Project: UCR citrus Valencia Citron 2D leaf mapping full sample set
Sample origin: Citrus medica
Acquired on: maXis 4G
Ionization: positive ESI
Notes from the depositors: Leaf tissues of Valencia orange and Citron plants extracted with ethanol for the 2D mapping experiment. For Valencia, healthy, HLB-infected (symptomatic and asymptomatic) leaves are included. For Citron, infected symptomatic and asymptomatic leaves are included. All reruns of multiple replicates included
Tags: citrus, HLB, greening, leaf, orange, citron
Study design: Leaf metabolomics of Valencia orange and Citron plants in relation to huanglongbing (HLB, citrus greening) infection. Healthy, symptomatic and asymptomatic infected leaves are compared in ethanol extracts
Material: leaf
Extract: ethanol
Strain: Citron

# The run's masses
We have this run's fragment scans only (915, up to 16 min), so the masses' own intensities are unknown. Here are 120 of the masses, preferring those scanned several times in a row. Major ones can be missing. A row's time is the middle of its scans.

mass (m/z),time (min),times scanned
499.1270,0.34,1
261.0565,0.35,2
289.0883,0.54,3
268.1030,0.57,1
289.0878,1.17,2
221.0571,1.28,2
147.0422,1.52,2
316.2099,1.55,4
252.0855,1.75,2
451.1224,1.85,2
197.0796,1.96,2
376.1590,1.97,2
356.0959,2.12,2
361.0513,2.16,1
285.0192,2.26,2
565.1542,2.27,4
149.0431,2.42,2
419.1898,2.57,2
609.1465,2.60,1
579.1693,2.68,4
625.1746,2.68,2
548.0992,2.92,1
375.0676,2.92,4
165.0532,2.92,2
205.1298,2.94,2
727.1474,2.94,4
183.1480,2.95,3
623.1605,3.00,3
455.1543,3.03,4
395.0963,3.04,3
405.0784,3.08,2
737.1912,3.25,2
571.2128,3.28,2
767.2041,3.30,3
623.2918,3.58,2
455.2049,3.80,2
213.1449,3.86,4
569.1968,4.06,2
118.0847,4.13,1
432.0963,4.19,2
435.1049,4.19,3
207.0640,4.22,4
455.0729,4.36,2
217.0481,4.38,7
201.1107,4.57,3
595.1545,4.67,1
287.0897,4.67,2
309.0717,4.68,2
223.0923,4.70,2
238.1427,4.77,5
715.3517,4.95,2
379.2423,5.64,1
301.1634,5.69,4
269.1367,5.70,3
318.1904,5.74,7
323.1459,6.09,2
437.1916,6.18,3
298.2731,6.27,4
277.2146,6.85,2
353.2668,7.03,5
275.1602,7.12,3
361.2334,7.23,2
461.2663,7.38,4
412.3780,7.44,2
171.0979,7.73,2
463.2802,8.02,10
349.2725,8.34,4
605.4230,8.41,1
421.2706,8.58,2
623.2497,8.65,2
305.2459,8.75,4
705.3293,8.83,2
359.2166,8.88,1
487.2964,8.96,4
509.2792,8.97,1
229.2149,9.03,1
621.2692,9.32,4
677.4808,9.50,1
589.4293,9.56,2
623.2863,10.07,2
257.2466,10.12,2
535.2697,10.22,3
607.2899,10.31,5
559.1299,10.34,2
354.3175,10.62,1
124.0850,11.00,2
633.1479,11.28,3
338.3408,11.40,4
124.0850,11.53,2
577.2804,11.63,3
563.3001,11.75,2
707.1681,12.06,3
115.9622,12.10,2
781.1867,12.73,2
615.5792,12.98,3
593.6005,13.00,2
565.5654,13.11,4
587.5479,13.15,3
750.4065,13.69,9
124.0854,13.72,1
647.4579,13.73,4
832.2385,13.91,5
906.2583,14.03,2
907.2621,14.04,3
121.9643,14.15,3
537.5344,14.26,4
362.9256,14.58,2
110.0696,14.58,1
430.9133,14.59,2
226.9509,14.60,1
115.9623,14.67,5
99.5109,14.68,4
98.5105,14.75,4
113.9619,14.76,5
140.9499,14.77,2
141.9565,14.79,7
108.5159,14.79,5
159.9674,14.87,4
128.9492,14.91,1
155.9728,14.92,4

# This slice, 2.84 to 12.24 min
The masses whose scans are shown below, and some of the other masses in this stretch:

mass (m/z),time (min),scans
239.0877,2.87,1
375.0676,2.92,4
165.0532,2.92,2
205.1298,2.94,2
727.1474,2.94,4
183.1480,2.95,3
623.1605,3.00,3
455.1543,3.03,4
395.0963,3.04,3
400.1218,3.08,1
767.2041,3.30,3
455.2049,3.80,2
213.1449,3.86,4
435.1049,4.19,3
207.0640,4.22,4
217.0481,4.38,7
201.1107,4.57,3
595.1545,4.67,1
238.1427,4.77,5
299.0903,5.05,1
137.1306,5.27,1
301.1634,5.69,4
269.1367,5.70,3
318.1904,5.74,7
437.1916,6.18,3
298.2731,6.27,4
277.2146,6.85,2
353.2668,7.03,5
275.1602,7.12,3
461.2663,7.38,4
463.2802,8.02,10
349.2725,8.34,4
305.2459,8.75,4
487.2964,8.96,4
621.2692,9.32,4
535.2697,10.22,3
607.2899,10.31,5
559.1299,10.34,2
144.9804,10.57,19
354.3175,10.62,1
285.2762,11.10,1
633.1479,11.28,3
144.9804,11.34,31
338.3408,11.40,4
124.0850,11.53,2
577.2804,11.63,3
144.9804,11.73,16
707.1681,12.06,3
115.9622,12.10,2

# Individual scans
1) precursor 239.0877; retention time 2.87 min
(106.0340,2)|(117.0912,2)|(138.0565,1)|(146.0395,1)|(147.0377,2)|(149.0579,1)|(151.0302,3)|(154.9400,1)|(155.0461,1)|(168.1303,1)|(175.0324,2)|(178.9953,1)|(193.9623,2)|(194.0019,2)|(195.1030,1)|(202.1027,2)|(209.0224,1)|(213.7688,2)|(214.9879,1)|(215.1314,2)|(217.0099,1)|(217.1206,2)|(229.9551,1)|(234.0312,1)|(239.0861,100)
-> Tentative composition C10H16NaO5+. Another ion of the same compound would help confirm this.

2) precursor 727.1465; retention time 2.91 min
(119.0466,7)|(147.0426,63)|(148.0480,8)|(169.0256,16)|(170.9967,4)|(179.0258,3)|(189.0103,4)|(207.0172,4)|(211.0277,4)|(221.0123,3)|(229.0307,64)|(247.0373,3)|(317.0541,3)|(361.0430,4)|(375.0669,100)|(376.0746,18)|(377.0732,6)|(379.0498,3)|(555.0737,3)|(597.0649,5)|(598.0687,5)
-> Tentative composition C32H32NaO18+. Confidence 0.84.
Fragment ions: m/z 119.0466 C6H8NaO+; m/z 147.0426 C9H7O2+; m/z 169.0256 C9H6NaO2+; m/z 229.0307 C7H10NaO7+

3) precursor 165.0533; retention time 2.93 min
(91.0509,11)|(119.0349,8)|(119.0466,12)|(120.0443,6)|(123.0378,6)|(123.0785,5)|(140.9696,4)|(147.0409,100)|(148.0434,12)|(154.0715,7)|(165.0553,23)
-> Tentative composition C9H9O3+. This scan alone may not settle the call.

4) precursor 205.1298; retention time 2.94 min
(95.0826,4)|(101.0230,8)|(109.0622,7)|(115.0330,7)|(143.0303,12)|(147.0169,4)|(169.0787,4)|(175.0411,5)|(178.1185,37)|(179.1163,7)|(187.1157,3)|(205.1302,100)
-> The ion is C10H18N2NaO+. This scan alone may not settle the call. Confidence 0.91.
Fragment ions: m/z 109.0622 C5H10NaO+ (loss of C5H8N2); m/z 178.1185 C9H17NNaO+ (loss of HCN); m/z 205.1302 precursor

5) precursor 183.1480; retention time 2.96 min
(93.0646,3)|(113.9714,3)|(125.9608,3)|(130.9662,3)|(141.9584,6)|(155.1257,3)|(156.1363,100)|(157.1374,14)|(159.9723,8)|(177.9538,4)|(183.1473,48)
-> The ion is C10H19N2O+. This scan alone may not settle the call. Some main peaks are unassigned, so the spectrum may be mixed.

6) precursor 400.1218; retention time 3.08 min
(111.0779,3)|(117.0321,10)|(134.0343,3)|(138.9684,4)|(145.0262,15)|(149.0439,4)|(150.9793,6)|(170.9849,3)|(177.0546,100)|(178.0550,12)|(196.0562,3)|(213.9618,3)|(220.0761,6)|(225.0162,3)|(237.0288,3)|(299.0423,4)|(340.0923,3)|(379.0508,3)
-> C17H22NO10+; most likely C17H18O10 as [M+NH4]+. No structure assigned. Another ion of the same compound would help confirm this. Confidence 0.86.
Fragment ions: m/z 117.0321 C8H5O+; m/z 149.0439 C5H9O5+; m/z 177.0546 C10H9O3+; m/z 220.0761 C15H10NO+

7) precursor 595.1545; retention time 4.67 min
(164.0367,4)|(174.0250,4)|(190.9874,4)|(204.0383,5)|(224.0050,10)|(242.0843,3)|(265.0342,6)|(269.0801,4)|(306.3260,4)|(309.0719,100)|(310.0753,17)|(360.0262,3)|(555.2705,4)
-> The ion is C32H28NaO10+. This scan alone may not settle the call. Confidence 0.95.
Fragment ions: m/z 265.0342 C12H9O7+; m/z 309.0719 C16H14NaO5+

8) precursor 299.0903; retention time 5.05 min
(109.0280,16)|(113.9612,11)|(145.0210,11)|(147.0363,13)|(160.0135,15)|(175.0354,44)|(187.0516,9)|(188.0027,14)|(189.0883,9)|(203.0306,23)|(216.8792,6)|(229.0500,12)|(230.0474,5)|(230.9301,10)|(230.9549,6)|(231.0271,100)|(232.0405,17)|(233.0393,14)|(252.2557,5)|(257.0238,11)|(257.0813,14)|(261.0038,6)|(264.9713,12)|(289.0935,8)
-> Tentative composition C17H15O5+. Some main peaks are unassigned, so the spectrum may be mixed.

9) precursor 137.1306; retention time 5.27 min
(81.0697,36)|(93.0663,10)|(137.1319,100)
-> The ion is C10H17+. Confidence 0.92.
Fragment ions: m/z 81.0697 C6H9+ (loss of C4H8); m/z 137.1319 precursor

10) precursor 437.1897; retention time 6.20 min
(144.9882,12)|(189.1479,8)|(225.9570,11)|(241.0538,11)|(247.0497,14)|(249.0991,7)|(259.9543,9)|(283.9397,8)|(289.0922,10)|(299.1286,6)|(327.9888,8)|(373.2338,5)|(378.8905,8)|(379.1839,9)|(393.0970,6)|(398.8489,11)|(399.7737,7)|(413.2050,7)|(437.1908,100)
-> Tentative composition C24H30NaO6+. Another ion of the same compound would help confirm this.

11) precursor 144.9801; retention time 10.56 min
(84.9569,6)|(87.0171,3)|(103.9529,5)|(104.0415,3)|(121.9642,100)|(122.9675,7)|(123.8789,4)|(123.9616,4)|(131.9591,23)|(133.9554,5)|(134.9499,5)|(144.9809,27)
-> Likely inorganic or metal-containing ion. Confidence 0.80.

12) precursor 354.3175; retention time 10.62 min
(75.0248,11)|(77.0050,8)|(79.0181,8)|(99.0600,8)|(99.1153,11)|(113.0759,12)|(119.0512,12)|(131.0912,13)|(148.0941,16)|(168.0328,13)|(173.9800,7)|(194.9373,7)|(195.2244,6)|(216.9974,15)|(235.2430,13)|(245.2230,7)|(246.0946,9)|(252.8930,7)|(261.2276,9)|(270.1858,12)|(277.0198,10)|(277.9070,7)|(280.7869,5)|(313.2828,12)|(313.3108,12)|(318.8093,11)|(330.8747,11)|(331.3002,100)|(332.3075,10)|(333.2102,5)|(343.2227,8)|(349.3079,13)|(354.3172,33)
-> No confident match or formula.

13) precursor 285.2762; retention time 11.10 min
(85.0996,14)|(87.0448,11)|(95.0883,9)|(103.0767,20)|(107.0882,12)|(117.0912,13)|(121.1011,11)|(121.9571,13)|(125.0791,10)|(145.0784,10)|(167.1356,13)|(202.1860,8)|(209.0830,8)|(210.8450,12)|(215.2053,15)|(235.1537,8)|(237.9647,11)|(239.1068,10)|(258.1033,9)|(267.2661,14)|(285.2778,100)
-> The ion is C18H37O2+. This scan alone may not settle the call.

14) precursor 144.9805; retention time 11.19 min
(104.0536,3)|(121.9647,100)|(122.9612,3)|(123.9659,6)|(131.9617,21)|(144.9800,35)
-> Likely inorganic or metal-containing ion. Confidence 0.80.

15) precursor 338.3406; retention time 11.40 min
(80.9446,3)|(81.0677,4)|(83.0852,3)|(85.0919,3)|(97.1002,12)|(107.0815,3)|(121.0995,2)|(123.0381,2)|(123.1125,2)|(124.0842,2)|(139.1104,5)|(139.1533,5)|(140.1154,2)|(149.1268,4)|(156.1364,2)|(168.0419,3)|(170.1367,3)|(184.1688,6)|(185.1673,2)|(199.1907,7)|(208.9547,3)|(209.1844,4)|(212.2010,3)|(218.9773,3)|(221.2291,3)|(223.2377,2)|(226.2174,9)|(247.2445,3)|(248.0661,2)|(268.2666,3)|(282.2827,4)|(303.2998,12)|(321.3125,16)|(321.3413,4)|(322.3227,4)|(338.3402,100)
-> Likely the lipid FA 22:1 amide (C22H43NO, [M+H]+).

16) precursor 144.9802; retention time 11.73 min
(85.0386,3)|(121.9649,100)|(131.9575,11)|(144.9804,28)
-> Tentative composition C2H7ClO3P+. This scan alone may not settle the call. Some main peaks are unassigned, so the spectrum may be mixed.

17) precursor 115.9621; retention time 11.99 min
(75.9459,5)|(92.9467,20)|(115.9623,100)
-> Likely inorganic or metal-containing ion. This scan alone may not settle the call. Confidence 0.78.

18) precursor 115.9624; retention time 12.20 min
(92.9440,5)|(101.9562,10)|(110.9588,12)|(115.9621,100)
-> Likely inorganic or metal-containing ion. Confidence 0.80.

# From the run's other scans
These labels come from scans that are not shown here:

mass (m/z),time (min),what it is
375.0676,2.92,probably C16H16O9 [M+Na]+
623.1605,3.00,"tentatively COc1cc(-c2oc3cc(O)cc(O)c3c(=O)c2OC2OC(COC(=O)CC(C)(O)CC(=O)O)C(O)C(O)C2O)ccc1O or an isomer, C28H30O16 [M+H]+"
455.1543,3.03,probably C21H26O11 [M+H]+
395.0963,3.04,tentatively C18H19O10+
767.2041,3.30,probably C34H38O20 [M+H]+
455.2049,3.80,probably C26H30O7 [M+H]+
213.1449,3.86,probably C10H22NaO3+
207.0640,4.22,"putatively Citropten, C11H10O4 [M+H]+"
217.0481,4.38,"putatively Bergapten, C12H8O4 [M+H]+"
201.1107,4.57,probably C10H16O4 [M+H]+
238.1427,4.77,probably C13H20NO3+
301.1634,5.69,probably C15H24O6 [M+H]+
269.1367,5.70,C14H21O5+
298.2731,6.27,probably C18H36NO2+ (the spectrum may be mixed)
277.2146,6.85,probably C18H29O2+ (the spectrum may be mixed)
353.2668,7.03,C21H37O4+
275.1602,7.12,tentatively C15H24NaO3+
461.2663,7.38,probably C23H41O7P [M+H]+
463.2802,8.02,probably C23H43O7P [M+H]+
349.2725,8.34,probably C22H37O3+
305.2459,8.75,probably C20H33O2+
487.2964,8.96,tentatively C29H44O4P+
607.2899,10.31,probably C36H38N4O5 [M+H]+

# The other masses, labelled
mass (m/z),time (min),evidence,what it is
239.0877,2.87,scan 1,tentatively C10H16NaO5+
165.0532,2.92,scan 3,tentatively C9H9O3+
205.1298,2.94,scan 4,probably C10H18N2NaO+
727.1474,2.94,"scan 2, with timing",probably [2M+Na]+ of the molecule that gives 375.0676 (C16H16O9)
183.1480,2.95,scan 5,probably C10H19N2O+ (the spectrum may be mixed)
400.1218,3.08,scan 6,probably C17H18O10 [M+NH4]+
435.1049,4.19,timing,probably [2M+Na]+ of the molecule that gives 207.0640 (putatively Citropten)
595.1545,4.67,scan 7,probably C32H28NaO10+
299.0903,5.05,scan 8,tentatively C17H15O5+ (the spectrum may be mixed)
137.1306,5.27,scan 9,C10H17+
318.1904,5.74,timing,probably [M+NH4]+ of the molecule that gives 301.1634 (C15H24O6)
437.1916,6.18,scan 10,tentatively C24H30NaO6+
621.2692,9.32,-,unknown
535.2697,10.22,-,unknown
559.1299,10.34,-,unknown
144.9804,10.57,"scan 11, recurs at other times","probably an inorganic or metal-containing ion (perhaps background, or a peak's tail)"
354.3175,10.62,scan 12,unknown
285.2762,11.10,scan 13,probably C18H37O2+
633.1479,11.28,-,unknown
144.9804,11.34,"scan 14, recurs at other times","probably an inorganic or metal-containing ion (perhaps background, or a peak's tail)"
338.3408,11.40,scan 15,"likely FA 22:1 amide, C22H43NO [M+H]+, usually a lab contaminant"
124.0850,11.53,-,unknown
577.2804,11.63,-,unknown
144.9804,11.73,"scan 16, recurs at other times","tentatively C2H7ClO3P+ (the spectrum may be mixed) (perhaps background, or a peak's tail)"
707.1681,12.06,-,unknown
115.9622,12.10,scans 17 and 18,probably an inorganic or metal-containing ion

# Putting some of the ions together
- At 2.92 min, 2 masses probably come from one molecule, C16H16O9: 375.0676 [M+Na]+ and 727.1474 [2M+Na]+.
- At 4.22 min, 2 masses probably come from one molecule, putatively Citropten (C11H10O4): 207.0640 [M+H]+ and 435.1049 [2M+Na]+.
- At 5.69 min, 2 masses probably come from one molecule, C15H24O6: 301.1634 [M+H]+ and 318.1904 [M+NH4]+.